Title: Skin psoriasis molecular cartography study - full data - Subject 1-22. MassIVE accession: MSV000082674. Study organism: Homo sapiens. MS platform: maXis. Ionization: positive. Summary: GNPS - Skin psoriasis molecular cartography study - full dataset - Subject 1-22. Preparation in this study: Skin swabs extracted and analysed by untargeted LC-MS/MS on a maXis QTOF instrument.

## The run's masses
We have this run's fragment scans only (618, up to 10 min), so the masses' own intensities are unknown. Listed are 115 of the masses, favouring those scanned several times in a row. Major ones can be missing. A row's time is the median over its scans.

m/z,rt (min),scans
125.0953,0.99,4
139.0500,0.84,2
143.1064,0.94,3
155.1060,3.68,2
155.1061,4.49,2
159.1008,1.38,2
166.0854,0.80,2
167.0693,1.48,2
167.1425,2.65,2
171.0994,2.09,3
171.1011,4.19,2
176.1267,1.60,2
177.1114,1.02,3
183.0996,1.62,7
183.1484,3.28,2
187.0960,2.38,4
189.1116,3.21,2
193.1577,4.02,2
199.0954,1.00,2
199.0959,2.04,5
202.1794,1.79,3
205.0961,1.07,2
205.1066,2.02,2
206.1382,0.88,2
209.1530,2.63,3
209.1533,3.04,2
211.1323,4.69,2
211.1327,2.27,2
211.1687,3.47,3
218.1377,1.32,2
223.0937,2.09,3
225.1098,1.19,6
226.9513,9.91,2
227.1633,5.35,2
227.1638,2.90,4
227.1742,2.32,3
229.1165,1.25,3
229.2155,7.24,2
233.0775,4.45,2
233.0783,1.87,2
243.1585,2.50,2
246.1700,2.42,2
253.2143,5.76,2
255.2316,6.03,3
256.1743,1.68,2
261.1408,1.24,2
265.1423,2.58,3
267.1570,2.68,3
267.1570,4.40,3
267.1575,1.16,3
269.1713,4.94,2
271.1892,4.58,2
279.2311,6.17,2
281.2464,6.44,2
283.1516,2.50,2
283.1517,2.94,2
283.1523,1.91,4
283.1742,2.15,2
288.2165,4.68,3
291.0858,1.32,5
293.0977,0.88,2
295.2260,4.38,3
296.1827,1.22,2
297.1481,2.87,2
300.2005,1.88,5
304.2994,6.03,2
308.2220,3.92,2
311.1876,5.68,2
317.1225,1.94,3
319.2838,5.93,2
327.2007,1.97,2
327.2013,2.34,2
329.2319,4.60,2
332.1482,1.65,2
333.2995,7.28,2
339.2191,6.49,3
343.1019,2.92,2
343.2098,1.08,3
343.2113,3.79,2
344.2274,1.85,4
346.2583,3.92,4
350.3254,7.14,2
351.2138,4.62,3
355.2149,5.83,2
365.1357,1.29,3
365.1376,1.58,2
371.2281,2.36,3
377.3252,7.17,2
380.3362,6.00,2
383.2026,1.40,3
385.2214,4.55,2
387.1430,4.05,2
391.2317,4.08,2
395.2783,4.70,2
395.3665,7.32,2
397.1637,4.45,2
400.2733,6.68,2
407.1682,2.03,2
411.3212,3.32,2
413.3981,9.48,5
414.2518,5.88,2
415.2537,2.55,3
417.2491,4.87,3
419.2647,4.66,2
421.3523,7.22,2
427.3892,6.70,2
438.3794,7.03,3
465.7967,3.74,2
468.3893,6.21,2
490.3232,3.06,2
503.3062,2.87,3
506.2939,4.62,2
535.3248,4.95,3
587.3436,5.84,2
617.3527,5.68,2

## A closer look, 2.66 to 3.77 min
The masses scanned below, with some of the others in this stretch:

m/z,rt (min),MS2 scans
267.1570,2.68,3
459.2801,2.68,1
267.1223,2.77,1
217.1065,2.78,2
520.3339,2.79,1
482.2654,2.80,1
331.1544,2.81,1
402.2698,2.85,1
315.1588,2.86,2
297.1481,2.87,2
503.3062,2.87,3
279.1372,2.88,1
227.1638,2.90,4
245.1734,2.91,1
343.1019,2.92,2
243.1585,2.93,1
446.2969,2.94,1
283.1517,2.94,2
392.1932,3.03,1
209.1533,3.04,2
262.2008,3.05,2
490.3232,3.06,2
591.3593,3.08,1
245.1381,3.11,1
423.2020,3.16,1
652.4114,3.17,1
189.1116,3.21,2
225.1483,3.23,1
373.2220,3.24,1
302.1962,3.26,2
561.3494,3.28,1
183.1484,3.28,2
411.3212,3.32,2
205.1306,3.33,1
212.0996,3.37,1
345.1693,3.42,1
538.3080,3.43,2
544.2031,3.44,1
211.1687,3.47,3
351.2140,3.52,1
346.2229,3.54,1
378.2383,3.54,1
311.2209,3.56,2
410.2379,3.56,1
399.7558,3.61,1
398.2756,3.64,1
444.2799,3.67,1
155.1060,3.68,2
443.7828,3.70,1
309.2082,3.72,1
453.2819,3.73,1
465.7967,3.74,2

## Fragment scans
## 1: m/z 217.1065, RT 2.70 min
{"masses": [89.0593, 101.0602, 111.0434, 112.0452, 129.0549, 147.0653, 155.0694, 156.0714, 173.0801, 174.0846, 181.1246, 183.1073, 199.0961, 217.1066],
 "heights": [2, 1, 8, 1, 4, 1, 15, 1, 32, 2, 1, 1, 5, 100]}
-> Mass differences fit H2O to 199.0961. Composition C10H17O5+; not identified further. A better scan would help confirm this.

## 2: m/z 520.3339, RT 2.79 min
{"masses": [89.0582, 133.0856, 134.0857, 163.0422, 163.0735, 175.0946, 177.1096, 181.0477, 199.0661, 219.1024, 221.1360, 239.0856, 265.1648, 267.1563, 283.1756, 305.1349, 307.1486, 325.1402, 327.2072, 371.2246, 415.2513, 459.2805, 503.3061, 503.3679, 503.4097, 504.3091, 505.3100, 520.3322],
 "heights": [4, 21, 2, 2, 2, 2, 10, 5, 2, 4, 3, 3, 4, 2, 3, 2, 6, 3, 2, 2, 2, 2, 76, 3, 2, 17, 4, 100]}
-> Mass differences fit NH3 to 503.3061. Peaks explained: 503.3061 C22H47O12+, 133.0856 C6H13O3+. Likely undecaethylene glycol, OCCOCCOCCOCCOCCOCCOCCOCCOCCOCCOCCO (C22H46O12, [M+NH4]+).
Chance of each structure for C22H46O12 [M+NH4]+:
undecaethylene glycol, OCCOCCOCCOCCOCCOCCOCCOCCOCCOCCOCCO, p=0.83
none of these, p=0.17

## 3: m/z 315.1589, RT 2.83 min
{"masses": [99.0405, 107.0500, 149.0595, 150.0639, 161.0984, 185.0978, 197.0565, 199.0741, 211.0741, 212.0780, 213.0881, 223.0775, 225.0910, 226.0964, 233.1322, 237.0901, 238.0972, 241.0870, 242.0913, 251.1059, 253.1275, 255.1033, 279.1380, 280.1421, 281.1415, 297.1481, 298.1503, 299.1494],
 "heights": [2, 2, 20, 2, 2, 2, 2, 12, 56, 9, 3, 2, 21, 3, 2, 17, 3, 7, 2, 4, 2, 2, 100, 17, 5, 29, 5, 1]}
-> Mass differences fit H2O to 297.1481, 2 H2O to 279.1380. Peaks explained: 279.1380 C19H19O2+, 211.0741 C14H11O2+. Tentatively Oc1ccc2cc1Oc1ccc(cc1)CCC(O)CC(O)CC2 or a related isomer (C19H22O4, [M+H]+).
Chance of each structure for C19H22O4 [M+H]+:
Oc1ccc2cc1Oc1ccc(cc1)CCC(O)CC(O)CC2, p=0.17
Oc1ccc2cc1Oc1ccc(cc1)CCCCC(O)C(O)C2 (in silico), p=0.04
Oc1ccc2cc1Oc1ccc(cc1)C(O)CCCC(O)CC2, p=0.04
Oc1ccc2cc1Oc1ccc(cc1)C(O)CC(O)CCCC2, p=0.03
none of these, p=0.72

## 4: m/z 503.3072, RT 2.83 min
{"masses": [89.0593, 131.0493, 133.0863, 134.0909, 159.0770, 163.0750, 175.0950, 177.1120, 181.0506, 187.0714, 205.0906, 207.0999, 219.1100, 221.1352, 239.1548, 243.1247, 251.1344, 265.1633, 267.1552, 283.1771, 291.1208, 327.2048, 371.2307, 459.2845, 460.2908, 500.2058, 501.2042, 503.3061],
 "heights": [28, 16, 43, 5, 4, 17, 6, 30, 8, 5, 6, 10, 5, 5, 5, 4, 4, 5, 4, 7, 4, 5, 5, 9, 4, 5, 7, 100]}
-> Comes out with scan 2, and the two masses fit one molecule, C22H46O12, as [M+NH4]+ there and [M+H]+ here. Fragments: 207.0999 C12H15O3+, 177.1120 C8H17O4+, 163.0750 C10H11O2+, 133.0863 C6H13O3+, 131.0493 C9H7O+, 89.0593 C4H9O2+. Likely undecaethylene glycol, OCCOCCOCCOCCOCCOCCOCCOCCOCCOCCOCCO (C22H46O12, [M+H]+).
Chance of each structure for C22H46O12 [M+H]+:
undecaethylene glycol, OCCOCCOCCOCCOCCOCCOCCOCCOCCOCCOCCO, p=0.83
none of these, p=0.17

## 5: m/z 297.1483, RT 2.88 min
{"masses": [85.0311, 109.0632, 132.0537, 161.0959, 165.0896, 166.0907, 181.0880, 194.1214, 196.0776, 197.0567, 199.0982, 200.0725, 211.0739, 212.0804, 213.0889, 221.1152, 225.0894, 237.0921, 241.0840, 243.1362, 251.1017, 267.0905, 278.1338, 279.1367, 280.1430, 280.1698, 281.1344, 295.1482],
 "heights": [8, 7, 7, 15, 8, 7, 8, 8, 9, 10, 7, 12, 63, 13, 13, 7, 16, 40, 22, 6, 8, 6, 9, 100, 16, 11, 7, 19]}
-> Elutes with scan 3, and the two masses fit one molecule, C19H22O4, as [M+H]+ there and [M+H-H2O]+ here. Going by this scan only: Mass differences fit H2O to 279.1367, C4H8 to 241.0840. No confident formula. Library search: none.

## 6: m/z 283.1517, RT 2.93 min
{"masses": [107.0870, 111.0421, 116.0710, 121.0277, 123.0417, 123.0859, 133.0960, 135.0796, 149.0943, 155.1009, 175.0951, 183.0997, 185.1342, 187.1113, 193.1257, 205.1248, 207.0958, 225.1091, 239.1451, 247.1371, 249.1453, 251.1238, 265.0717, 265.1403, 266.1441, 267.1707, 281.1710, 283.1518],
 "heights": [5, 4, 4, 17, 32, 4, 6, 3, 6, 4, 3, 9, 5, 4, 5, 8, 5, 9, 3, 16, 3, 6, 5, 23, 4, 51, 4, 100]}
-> Mass differences fit H2O to 265.1403, CH4O to 251.1238. Composition C15H23O5+; not identified further. A better scan would help confirm this.

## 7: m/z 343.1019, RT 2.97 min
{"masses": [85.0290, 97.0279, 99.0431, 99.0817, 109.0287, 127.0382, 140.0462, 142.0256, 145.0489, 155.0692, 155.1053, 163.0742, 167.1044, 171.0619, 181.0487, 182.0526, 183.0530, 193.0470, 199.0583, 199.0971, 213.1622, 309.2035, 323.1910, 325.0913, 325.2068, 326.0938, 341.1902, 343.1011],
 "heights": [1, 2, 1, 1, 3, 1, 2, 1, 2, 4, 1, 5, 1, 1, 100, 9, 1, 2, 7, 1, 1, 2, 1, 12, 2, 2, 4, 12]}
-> Mass differences fit H2O to 325.0913, C6H10O5 to 181.0487. Assigned ions: 325.0913 C15H17O8+, 199.0583 C9H11O5+, 181.0487 C9H9O4+, 163.0742 C10H11O2+. Tentatively COc1cc(C(=O)OCC2OC(O)C(O)C(O)C2O)cc(OC)c1O or a related isomer (C15H20O10, [M+H-H2O]+).

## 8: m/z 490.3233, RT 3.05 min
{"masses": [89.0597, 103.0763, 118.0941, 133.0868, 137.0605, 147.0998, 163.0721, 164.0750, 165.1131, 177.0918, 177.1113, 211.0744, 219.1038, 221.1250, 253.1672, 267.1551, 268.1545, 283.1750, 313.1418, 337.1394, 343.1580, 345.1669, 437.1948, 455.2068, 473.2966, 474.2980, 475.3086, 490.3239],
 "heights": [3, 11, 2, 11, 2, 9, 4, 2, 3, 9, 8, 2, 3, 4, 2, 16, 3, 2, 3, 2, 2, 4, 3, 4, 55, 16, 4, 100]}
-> Mass differences fit NH3 to 473.2966. [M+NH4]+ of C21H44O11; best candidate, uncertain: COCCOCCOCCOCCOCCOCCOCCOCCOCCOCCO. A better scan would help confirm this.
Chance of each structure for C21H44O11 [M+NH4]+:
COCCOCCOCCOCCOCCOCCOCCOCCOCCOCCO, p=0.59
none of these, p=0.41

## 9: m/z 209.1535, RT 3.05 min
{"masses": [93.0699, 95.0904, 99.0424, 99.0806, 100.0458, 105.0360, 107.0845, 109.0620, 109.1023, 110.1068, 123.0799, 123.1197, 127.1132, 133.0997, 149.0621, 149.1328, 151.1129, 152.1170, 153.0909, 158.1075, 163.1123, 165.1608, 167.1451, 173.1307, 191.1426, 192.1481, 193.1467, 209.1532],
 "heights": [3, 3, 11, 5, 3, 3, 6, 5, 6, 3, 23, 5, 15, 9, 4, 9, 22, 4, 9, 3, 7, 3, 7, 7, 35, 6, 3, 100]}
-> Mass differences fit H2O to 191.1426, C2H6O to 163.1123, C4H8 to 153.0909, C2H4O2 to 149.1328. Assigned ions: 191.1426 C13H19O+, 153.0909 C9H13O2+, 123.0799 C8H11O+. [M+H]+ of C13H20O2; best candidate, uncertain: CC(=O)C=CC12OC1(C)CCCC2(C)C.
Chance of each structure for C13H20O2 [M+H]+:
CC(=O)C=CC12OC1(C)CCCC2(C)C, p=0.66
none of these, p=0.34

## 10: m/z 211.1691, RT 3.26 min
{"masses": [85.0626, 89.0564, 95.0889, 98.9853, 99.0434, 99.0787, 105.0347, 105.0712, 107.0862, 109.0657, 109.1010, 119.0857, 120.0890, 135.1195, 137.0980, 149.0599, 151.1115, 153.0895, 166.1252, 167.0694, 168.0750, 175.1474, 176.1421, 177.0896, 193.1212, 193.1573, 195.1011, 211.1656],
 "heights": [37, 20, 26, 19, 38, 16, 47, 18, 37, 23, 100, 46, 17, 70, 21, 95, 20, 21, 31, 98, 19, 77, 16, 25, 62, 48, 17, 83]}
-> Mass differences fit H2O to 193.1573, 2 H2O to 175.1474. Fragment formulas: 193.1573 C13H21O+, 175.1474 C13H19+, 109.1010 C8H13+. Composition C13H23O2+; not identified further. May be an in-source fragment.

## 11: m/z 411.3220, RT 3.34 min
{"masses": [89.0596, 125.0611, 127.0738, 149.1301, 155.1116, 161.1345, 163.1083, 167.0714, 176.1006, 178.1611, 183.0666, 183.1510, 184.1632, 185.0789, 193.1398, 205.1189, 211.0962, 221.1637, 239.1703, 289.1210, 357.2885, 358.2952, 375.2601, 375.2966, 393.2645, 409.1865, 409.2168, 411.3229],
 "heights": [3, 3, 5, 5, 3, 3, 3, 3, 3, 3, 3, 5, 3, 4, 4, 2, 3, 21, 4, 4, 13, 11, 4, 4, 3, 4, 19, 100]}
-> Mass differences fit 3 H2O to 357.2885. Small ions: 89.0596 C4H9O2+. No confident formula. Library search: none.

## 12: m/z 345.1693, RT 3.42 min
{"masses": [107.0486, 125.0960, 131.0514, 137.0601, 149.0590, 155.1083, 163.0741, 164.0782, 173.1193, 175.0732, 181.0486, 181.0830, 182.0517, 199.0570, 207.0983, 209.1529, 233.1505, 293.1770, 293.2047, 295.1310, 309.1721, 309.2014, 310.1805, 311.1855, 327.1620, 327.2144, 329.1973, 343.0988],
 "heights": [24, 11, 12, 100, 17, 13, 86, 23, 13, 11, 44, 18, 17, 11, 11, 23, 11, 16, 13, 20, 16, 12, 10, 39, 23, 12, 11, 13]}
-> Likely formula C20H24O5 ([M+H]+, ion C20H25O5+).
Chance of each structure:
Secoisolariciresinol, COc1cc(CC(CO)C(CO)Cc2ccc(O)c(OC)c2)ccc1O as [M+H-H2O]+, p=0.11
3,4-Divanillyltetrahydrofuran, COc1cc(CC2COCC2Cc2ccc(O)c(OC)c2)ccc1O as [M+H]+, p=0.06
none of these, p=0.83

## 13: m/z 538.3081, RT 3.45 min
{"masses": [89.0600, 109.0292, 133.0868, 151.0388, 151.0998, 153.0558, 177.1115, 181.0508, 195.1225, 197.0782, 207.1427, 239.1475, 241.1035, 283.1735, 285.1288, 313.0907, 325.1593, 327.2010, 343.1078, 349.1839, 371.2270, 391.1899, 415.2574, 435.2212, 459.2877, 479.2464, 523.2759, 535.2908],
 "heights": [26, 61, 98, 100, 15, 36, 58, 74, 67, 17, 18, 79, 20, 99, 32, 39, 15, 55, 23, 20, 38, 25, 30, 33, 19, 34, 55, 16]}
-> Small ions: 109.0292 C6H5O2+, 89.0600 C4H9O2+. No confident formula. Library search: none.

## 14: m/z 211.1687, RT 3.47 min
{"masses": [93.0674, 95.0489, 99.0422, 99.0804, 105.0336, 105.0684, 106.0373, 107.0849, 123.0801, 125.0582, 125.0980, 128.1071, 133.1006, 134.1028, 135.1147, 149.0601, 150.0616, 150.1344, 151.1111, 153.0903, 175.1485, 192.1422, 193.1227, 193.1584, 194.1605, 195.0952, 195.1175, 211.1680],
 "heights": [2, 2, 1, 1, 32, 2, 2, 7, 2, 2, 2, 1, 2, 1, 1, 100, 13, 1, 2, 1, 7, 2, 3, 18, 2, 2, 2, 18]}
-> Mass differences fit H2O to 193.1584. Assigned product ions: 193.1584 C13H21O+, 107.0849 C8H11+. Likely formula C13H22O2 ([M+H]+, ion C13H23O2+). Much of the strong signal is not assigned to this ion.

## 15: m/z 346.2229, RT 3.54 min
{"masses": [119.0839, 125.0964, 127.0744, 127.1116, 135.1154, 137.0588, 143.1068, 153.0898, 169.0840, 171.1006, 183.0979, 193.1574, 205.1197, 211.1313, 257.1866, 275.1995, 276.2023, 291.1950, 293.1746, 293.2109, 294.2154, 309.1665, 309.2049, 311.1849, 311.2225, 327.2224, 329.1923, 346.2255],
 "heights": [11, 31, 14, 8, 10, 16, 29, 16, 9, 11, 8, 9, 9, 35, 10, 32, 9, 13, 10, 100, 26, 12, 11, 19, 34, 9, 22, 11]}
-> Mass differences fit H2O + NH3 to 311.1849. Small ions: 143.1068 C8H15O2+, 125.0964 C8H13O+. No confident formula. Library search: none.

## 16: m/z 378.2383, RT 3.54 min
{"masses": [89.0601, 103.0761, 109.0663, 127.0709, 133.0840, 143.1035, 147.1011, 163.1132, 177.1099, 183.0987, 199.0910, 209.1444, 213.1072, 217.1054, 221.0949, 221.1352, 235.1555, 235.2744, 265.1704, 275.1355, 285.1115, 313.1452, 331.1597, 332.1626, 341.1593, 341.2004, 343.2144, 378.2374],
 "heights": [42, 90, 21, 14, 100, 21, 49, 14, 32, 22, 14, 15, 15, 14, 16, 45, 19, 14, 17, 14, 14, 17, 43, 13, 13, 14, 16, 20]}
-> Small ions: 103.0761 C5H11O2+, 89.0601 C4H9O2+. Formula candidates: C20H32N3O4+ 0.16. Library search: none.

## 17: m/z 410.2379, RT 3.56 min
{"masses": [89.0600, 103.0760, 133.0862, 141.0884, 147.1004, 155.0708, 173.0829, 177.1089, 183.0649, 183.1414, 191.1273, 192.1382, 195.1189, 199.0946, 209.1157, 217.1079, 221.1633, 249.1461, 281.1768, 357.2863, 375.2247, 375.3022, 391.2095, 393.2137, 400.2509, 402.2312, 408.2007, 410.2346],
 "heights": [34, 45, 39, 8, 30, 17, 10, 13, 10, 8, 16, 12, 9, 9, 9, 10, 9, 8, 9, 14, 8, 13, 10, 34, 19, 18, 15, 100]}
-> Ion formula probably C18H36NO9+. A better scan would help confirm this.

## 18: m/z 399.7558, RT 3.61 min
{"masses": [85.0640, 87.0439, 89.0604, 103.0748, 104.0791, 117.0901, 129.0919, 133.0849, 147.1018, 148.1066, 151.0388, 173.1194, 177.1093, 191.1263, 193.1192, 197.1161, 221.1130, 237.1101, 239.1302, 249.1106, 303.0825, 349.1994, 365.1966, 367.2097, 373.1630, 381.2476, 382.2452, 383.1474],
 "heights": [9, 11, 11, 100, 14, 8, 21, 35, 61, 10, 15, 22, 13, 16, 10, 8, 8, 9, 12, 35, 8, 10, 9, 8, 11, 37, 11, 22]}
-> Small ions: 147.1018 C7H15O3+, 89.0604 C4H9O2+, 87.0439 C4H7O2+. No confident formula. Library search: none.

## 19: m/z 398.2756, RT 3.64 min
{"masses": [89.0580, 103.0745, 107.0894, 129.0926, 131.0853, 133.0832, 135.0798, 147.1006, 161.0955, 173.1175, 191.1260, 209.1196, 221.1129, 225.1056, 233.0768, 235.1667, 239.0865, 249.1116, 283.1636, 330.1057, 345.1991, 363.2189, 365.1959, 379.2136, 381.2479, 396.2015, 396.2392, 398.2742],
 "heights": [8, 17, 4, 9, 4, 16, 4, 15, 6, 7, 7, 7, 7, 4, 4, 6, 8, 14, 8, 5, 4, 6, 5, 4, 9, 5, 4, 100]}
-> Mass differences fit NH3 to 381.2479. Ion formula probably C18H40NO8+. A better scan would help confirm this.

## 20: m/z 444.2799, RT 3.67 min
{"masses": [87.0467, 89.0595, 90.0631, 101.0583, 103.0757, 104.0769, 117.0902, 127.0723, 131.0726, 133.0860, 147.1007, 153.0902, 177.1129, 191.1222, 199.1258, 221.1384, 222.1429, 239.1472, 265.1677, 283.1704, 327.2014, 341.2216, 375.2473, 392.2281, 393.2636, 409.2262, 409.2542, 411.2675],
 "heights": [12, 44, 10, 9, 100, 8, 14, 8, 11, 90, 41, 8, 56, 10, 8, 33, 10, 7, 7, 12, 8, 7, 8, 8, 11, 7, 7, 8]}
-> Peaks explained: 177.1129 C8H17O4+, 133.0860 C6H13O3+, 103.0757 C5H11O2+. Likely formula C19H38O10 ([M+NH4]+, ion C19H42NO10+).
Chance of each structure:
COCCOCCOCCOCCOCCOCCOCCOCCC(=O)OC as [M+NH4]+, p=0.06
COCCOCCOCCOCCOCCOCCOCCOCCOCCON as [M+H]+, p=0.04
none of these, p=0.90

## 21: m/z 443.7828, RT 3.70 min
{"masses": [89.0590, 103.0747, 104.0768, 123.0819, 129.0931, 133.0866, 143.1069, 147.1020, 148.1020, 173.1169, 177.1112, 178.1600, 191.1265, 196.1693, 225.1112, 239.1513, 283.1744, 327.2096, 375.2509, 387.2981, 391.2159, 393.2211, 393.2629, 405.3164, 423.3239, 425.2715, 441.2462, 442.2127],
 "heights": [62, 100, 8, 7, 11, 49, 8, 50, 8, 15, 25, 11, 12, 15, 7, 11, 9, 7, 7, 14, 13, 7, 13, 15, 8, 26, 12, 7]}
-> Small ions: 143.1069 C8H15O2+, 89.0590 C4H9O2+. No confident formula. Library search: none.

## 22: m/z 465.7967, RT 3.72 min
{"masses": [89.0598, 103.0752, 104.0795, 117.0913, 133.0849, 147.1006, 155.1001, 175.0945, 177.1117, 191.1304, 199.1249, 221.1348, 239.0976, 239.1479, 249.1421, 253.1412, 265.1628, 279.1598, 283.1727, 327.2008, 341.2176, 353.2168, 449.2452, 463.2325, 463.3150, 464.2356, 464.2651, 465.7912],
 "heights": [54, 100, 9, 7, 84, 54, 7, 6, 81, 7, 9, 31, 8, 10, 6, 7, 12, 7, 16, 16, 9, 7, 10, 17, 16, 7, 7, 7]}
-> Small ions: 117.0913 C6H13O2+, 89.0598 C4H9O2+. No confident formula. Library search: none.

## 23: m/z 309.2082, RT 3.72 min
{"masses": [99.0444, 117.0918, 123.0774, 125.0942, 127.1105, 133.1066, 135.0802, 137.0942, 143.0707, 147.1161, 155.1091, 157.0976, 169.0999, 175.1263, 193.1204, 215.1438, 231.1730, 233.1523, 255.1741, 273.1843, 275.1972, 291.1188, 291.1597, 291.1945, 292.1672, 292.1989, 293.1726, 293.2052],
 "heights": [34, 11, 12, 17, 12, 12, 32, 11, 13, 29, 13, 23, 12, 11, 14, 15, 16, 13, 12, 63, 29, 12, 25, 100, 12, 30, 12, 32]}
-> Mass differences fit 3 H2O to 255.1741. Ion formula probably C18H29O4+. A better scan would help confirm this.

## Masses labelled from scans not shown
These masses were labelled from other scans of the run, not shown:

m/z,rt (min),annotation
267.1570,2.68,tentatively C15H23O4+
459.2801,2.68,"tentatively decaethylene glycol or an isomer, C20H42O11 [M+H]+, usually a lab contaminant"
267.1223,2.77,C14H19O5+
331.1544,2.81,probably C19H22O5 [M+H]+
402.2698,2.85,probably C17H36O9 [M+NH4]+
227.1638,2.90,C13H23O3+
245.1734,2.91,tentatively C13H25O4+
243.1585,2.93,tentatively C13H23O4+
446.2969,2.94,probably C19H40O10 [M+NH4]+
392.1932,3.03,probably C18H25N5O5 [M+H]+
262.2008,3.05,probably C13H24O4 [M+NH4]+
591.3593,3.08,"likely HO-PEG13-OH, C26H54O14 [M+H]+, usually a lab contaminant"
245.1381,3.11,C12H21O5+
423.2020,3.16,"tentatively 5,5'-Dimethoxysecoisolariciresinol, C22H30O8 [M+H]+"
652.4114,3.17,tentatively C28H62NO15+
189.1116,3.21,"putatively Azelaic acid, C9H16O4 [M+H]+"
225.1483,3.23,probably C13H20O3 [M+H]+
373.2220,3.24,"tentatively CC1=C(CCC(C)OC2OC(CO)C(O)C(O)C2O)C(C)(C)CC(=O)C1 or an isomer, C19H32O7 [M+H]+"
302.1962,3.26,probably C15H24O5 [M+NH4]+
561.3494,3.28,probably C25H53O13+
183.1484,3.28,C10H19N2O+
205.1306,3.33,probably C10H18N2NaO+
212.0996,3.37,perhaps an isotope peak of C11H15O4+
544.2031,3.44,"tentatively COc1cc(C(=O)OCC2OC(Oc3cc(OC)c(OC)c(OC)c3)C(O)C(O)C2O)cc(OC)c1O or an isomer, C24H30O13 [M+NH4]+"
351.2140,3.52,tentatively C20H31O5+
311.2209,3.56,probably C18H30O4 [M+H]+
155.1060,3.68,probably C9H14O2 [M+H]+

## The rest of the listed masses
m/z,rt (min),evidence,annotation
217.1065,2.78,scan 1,probably C10H17O5+
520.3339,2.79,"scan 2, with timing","probably [M+NH4]+ of the molecule that gives 503.3062 (likely undecaethylene glycol), usually a lab contaminant"
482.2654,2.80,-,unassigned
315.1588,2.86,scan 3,"tentatively Oc1ccc2cc1Oc1ccc(cc1)CCC(O)CC(O)CC2 or an isomer, C19H22O4 [M+H]+"
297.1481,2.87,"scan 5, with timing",probably [M+H-H2O]+ of the molecule that gives 315.1588 (tentatively Oc1ccc2cc1Oc1ccc(cc1)CCC(O)CC(O)CC2 or an isomer)
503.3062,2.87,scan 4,"likely undecaethylene glycol, C22H46O12 [M+H]+, usually a lab contaminant"
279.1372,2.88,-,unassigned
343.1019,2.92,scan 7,"tentatively COc1cc(C(=O)OCC2OC(O)C(O)C(O)C2O)cc(OC)c1O or an isomer, C15H20O10 [M+H-H2O]+"
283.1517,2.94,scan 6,probably C15H23O5+
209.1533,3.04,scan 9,"tentatively CC(=O)C=CC12OC1(C)CCCC2(C)C, C13H20O2 [M+H]+"
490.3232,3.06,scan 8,"tentatively COCCOCCOCCOCCOCCOCCOCCOCCOCCOCCO, C21H44O11 [M+NH4]+, usually a lab contaminant"
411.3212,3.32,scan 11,unassigned
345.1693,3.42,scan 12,probably C20H24O5 [M+H]+
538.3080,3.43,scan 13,unassigned
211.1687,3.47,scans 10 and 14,probably C13H22O2 [M+H]+ (the spectrum may be mixed)
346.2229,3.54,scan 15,unassigned
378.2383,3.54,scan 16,unassigned
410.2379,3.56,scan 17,tentatively C18H36NO9+
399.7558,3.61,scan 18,unassigned
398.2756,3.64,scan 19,tentatively C18H40NO8+
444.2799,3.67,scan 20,probably C19H38O10 [M+NH4]+
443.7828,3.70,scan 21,unassigned
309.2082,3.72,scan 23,tentatively C18H29O4+
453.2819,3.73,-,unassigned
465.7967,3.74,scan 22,unassigned

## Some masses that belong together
- At 2.86 min, 2 masses probably come from one molecule, tentatively Oc1ccc2cc1Oc1ccc(cc1)CCC(O)CC(O)CC2 or an isomer (C19H22O4): 315.1588 [M+H]+ and 297.1481 [M+H-H2O]+.
- At 2.87 min, 2 masses probably come from one molecule, likely undecaethylene glycol (C22H46O12), usually a lab contaminant: 503.3062 [M+H]+ and 520.3339 [M+NH4]+.